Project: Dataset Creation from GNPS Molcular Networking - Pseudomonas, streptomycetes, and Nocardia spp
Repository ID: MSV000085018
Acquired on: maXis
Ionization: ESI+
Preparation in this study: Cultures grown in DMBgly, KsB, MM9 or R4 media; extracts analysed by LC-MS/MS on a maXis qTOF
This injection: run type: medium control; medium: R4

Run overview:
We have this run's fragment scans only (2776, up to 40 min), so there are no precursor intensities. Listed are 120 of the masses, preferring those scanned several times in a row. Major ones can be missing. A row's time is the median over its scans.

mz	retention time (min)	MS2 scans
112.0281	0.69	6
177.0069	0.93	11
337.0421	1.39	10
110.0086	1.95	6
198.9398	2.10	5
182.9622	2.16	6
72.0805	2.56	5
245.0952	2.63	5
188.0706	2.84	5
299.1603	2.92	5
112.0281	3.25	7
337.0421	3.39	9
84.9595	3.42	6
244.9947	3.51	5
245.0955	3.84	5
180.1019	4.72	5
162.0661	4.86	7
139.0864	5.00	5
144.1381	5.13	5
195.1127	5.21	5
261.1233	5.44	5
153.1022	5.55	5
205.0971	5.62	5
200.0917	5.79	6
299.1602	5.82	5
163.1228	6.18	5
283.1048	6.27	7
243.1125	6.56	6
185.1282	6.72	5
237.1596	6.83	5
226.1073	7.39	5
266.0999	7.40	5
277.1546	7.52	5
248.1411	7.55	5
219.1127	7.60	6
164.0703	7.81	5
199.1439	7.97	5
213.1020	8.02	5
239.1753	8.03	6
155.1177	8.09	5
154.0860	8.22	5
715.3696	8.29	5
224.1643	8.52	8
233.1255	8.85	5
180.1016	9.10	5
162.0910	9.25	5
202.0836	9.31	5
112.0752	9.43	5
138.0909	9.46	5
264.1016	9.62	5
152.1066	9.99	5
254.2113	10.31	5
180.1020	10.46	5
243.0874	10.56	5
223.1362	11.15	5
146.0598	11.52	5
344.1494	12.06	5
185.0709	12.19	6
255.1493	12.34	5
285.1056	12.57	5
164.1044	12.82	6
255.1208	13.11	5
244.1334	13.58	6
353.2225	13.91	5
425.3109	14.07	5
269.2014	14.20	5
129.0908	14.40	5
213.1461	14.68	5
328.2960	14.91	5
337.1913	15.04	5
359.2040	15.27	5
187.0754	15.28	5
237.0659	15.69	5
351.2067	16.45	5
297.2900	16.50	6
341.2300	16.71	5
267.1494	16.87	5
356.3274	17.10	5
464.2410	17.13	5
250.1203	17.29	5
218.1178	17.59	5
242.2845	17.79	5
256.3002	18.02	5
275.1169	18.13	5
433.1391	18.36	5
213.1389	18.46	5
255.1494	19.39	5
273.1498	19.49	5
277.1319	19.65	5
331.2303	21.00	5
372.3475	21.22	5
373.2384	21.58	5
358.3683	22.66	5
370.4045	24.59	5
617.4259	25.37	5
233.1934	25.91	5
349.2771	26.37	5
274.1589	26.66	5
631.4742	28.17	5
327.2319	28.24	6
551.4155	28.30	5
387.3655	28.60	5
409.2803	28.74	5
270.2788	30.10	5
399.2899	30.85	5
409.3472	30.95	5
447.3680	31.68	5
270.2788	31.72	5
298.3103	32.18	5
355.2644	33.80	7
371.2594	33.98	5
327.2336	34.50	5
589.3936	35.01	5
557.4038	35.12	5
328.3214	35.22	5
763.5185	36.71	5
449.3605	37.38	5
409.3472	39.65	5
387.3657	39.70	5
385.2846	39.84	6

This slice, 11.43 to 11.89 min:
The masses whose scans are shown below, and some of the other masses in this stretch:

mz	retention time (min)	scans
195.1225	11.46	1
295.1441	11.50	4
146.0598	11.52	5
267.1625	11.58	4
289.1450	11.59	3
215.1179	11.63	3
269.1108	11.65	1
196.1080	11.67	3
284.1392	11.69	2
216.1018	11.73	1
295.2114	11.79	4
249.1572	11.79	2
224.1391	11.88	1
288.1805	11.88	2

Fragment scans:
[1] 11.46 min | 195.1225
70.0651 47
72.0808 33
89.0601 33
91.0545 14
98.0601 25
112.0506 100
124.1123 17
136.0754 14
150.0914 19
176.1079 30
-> Small ions: 124.1123 C8H14N+, 91.0545 C7H7+, 89.0601 C4H9O2+, 72.0808 C4H10N+, 70.0651 C4H8N+. Commonly read as 89.0601 (polyethylene glycol unit), 70.0651 (proline immonium), though other structures fit.

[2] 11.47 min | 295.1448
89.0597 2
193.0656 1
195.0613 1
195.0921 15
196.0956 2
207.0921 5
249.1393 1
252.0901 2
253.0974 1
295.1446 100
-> Ion C18H19N2O2+, likely [M+H]+ of C18H18N2O2; structure open.
Candidates for C18H18N2O2 [M+H]+, with the chance of each: 2-(acridin-9-ylamino)-3-methylbutanoic acid, CC(C)C(Nc1c2ccccc2nc2ccccc12)C(=O)O, p=28%; not listed, p=72%

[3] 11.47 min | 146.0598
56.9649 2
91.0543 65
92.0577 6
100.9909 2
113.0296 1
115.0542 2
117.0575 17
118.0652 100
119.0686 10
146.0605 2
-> Ion formula C9H8NO+; adduct and structure open.

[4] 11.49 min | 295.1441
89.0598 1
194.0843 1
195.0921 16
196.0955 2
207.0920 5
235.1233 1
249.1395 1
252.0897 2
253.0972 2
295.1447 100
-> Ion C18H19N2O2+, likely [M+H]+ of C18H18N2O2; structure open.
Candidates for C18H18N2O2 [M+H]+, with the chance of each: 2-(acridin-9-ylamino)-3-methylbutanoic acid, CC(C)C(Nc1c2ccccc2nc2ccccc12)C(=O)O, p=28%; not listed, p=72%

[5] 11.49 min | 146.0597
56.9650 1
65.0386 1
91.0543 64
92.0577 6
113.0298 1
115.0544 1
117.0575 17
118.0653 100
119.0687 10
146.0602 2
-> Ion formula C9H8NO+; adduct and structure open.

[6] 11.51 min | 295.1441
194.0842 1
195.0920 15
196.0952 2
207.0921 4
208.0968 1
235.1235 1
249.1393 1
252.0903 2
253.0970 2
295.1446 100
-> Ion C18H19N2O2+, likely [M+H]+ of C18H18N2O2; structure open.
Candidates for C18H18N2O2 [M+H]+, with the chance of each: 2-(acridin-9-ylamino)-3-methylbutanoic acid, CC(C)C(Nc1c2ccccc2nc2ccccc12)C(=O)O, p=28%; not listed, p=72%

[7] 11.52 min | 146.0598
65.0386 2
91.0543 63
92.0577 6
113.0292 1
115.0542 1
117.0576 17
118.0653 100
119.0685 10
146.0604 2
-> Ion formula C9H8NO+; adduct and structure open.

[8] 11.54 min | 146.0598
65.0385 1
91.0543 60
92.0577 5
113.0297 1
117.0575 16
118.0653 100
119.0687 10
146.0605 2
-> Ion formula C9H8NO+; adduct and structure open.

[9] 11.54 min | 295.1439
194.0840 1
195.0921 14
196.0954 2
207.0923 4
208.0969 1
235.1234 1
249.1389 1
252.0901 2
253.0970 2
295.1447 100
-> Ion C18H19N2O2+, likely [M+H]+ of C18H18N2O2; structure open.
Candidates for C18H18N2O2 [M+H]+, with the chance of each: 2-(acridin-9-ylamino)-3-methylbutanoic acid, CC(C)C(Nc1c2ccccc2nc2ccccc12)C(=O)O, p=28%; not listed, p=72%

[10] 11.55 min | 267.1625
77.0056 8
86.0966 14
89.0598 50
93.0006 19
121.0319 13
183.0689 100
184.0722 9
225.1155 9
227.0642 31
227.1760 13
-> Small ions: 89.0598 C4H9O2+, 86.0966 C5H12N+. Commonly read as 89.0598 (polyethylene glycol unit), though other structures fit.

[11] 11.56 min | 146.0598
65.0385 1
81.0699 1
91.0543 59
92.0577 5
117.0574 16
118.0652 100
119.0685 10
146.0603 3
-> Ion formula C9H8NO+; adduct and structure open.

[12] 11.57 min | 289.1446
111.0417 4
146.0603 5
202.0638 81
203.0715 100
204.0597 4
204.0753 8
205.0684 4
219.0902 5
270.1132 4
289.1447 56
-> Ion C12H26NaO4S+, likely [M+Na]+ of C12H26O4S; structure open. Another ion of the same compound would help confirm this.

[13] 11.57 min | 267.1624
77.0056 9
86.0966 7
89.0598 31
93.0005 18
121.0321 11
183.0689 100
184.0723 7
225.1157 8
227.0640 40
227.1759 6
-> Comes out with scan 12, and the two masses fit one molecule, C12H26O4S, as [M+Na]+ there and [M+H]+ here. That would make the ion C12H27O4S+.

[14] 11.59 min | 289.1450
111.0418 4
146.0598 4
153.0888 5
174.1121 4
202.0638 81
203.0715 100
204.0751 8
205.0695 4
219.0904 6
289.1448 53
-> Ion C12H26NaO4S+, likely [M+Na]+ of C12H26O4S; structure open. Another ion of the same compound would help confirm this.

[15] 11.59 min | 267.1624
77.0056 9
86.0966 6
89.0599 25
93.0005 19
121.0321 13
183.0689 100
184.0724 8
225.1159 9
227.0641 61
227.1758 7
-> Appears at about the same time as scan 12, and together they fit one molecule, C12H26O4S, as [M+Na]+ there and [M+H]+ here. That would make the ion C12H27O4S+.

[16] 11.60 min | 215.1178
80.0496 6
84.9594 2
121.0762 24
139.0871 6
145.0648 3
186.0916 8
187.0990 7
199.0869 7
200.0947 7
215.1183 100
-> Ion C13H15N2O+, likely [M+H]+ of C13H14N2O; structure open.

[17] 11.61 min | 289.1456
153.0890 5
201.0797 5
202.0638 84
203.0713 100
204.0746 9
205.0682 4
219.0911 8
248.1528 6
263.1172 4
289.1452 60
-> Ion C12H26NaO4S+, likely [M+Na]+ of C12H26O4S; structure open. Another ion of the same compound would help confirm this.

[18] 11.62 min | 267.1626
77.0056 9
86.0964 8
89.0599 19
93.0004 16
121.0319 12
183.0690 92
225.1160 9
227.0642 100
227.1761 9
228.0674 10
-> Comes out with scan 12, and the two masses fit one molecule, C12H26O4S, as [M+Na]+ there and [M+H]+ here. So this ion is probably C12H27O4S+.

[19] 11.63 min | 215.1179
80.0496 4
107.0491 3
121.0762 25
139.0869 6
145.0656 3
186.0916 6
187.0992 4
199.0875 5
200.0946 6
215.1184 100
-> Ion C13H15N2O+, likely [M+H]+ of C13H14N2O; structure open.

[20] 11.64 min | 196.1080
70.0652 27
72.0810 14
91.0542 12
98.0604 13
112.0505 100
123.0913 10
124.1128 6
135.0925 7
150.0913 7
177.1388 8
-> Ion C9H14N3O2+, likely [M+H]+ of C9H13N3O2; structure open.
Candidates for C9H13N3O2 [M+H]+, with the chance of each: 4-amino-1-(5-methyloxolan-2-yl)pyrimidin-2-one, CC1CCC(n2ccc(N)nc2=O)O1, p=35%; 4-amino-1-(oxan-2-yl)pyrimidin-2-one, Nc1ccn(C2CCCCO2)c(=O)n1, p=16%; not listed, p=49%

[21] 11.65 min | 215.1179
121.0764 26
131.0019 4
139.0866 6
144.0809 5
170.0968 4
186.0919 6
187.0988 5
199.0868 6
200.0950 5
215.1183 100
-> Ion C13H15N2O+, likely [M+H]+ of C13H14N2O; structure open.

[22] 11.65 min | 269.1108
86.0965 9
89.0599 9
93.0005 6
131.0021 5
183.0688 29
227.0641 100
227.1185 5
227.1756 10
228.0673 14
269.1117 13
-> Precursor loses C3H6 to 227.0641. Ion formula probably C16H17N2S+.

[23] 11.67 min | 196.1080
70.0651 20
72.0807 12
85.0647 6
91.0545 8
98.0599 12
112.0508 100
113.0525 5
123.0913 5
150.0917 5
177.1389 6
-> Ion C9H14N3O2+, likely [M+H]+ of C9H13N3O2; structure open.
Candidates for C9H13N3O2 [M+H]+, with the chance of each: 4-amino-1-(5-methyloxolan-2-yl)pyrimidin-2-one, CC1CCC(n2ccc(N)nc2=O)O1, p=35%; 4-amino-1-(oxan-2-yl)pyrimidin-2-one, Nc1ccn(C2CCCCO2)c(=O)n1, p=16%; not listed, p=49%

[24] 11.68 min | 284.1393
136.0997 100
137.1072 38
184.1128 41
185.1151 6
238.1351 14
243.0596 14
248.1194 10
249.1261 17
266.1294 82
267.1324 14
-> Ion C16H18N3O2+, likely [M+H]+ of C16H17N3O2; structure open.
Candidates for C16H17N3O2 [M+H]+, with the chance of each: Cc1nc(C)c(CC2(O)C(=O)Nc3ccccc32)nc1C (in silico), p=19%; not listed, p=81%

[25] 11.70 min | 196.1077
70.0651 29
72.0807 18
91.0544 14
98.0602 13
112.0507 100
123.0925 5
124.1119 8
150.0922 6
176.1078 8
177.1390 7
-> Ion C9H14N3O2+, likely [M+H]+ of C9H13N3O2; structure open.
Candidates for C9H13N3O2 [M+H]+, with the chance of each: 4-amino-1-(5-methyloxolan-2-yl)pyrimidin-2-one, CC1CCC(n2ccc(N)nc2=O)O1, p=35%; 4-amino-1-(oxan-2-yl)pyrimidin-2-one, Nc1ccn(C2CCCCO2)c(=O)n1, p=16%; not listed, p=49%

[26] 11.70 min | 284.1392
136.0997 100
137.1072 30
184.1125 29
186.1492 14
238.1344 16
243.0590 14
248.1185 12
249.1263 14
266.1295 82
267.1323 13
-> Ion C16H18N3O2+, likely [M+H]+ of C16H17N3O2; structure open.
Candidates for C16H17N3O2 [M+H]+, with the chance of each: Cc1nc(C)c(CC2(O)C(=O)Nc3ccccc32)nc1C (in silico), p=19%; not listed, p=81%

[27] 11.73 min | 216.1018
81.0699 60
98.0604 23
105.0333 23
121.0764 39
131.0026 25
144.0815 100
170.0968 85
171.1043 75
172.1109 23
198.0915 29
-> Ion C13H14NO2+, likely [M+H]+ of C13H13NO2; structure open.
Candidates for C13H13NO2 [M+H]+, with the chance of each: 2,3,4,9-tetrahydro-1H-carbazole-3-carboxylic acid, O=C(O)C1CCc2[nH]c3ccccc3c2C1, p=6%; 2-(4-pyrrol-1-ylphenyl)propanoic acid, CC(C(=O)O)c1ccc(-n2cccc2)cc1, p=4%; not listed, p=90%

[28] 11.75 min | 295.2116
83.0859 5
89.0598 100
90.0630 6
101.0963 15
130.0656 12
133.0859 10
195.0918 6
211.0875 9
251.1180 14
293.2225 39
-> Ion C14H31O6+, likely [M+H]+ of C14H30O6; structure open. Likely class: Organooxygen compounds.
Candidates for C14H30O6 [M+H]+, with the chance of each: 2-[2-[2-[2-(2-butoxyethoxy)ethoxy]ethoxy]ethoxy]ethanol, CCCCOCCOCCOCCOCCOCCO, p=41%; not listed, p=59%

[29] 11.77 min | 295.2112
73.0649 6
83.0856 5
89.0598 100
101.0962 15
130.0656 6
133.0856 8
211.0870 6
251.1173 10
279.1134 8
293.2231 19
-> Tentatively 2-[2-[2-[2-(2-butoxyethoxy)ethoxy]ethoxy]ethoxy]ethanol, CCCCOCCOCCOCCOCCOCCO or a related isomer (C14H30O6, [M+H]+). Likely class: Organooxygen compounds.
Candidates for C14H30O6 [M+H]+, with the chance of each: 2-[2-[2-[2-(2-butoxyethoxy)ethoxy]ethoxy]ethoxy]ethanol, CCCCOCCOCCOCCOCCOCCO, p=41%; not listed, p=59%

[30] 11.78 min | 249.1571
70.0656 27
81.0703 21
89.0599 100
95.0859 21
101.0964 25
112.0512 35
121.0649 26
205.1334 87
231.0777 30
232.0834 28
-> Ion C12H22N2NaO2+, likely [M+Na]+ of C12H22N2O2; structure open. Another ion of the same compound would help confirm this.

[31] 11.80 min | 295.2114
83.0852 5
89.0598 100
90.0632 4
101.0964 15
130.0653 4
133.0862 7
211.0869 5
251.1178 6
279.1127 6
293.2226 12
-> Tentatively 2-[2-[2-[2-(2-butoxyethoxy)ethoxy]ethoxy]ethoxy]ethanol, CCCCOCCOCCOCCOCCOCCO or a related isomer (C14H30O6, [M+H]+).
Candidates for C14H30O6 [M+H]+, with the chance of each: 2-[2-[2-[2-(2-butoxyethoxy)ethoxy]ethoxy]ethoxy]ethanol, CCCCOCCOCCOCCOCCOCCO, p=41%; not listed, p=59%

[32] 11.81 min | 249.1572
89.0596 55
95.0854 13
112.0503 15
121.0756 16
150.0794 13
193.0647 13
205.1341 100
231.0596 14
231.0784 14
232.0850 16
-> Ion formula probably C12H22N2NaO2+. Another ion of the same compound would help confirm this.

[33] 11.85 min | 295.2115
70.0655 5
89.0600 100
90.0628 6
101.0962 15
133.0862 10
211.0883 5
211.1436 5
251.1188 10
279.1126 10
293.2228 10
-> Tentatively 2-[2-[2-[2-(2-butoxyethoxy)ethoxy]ethoxy]ethoxy]ethanol, CCCCOCCOCCOCCOCCOCCO or a related isomer (C14H30O6, [M+H]+). Likely class: Organooxygen compounds.
Candidates for C14H30O6 [M+H]+, with the chance of each: 2-[2-[2-[2-(2-butoxyethoxy)ethoxy]ethoxy]ethoxy]ethanol, CCCCOCCOCCOCCOCCOCCO, p=41%; not listed, p=59%

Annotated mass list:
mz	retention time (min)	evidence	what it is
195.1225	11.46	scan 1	unknown
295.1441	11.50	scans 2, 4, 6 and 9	probably C18H18N2O2 [M+H]+
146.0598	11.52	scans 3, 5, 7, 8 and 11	C9H8NO+
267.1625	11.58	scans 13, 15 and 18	probably C12H26O4S [M+H]+
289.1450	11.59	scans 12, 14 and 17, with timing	probably [M+Na]+ of the molecule that gives 267.1625 (C12H26O4S)
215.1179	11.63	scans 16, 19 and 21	probably C13H14N2O [M+H]+
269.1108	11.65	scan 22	tentatively C16H17N2S+
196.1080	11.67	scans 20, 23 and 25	probably C9H13N3O2 [M+H]+
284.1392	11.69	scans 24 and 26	probably C16H17N3O2 [M+H]+
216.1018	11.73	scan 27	probably C13H13NO2 [M+H]+
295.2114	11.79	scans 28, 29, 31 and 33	tentatively 2-[2-[2-[2-(2-butoxyethoxy)ethoxy]ethoxy]ethoxy]ethanol or an isomer, C14H30O6 [M+H]+, usually a lab contaminant
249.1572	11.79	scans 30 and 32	probably C12H22N2O2 [M+Na]+
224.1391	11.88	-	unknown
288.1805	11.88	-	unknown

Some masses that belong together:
- At 11.58 min, 2 masses probably come from one molecule, C12H26O4S: 267.1625 [M+H]+ and 289.1450 [M+Na]+.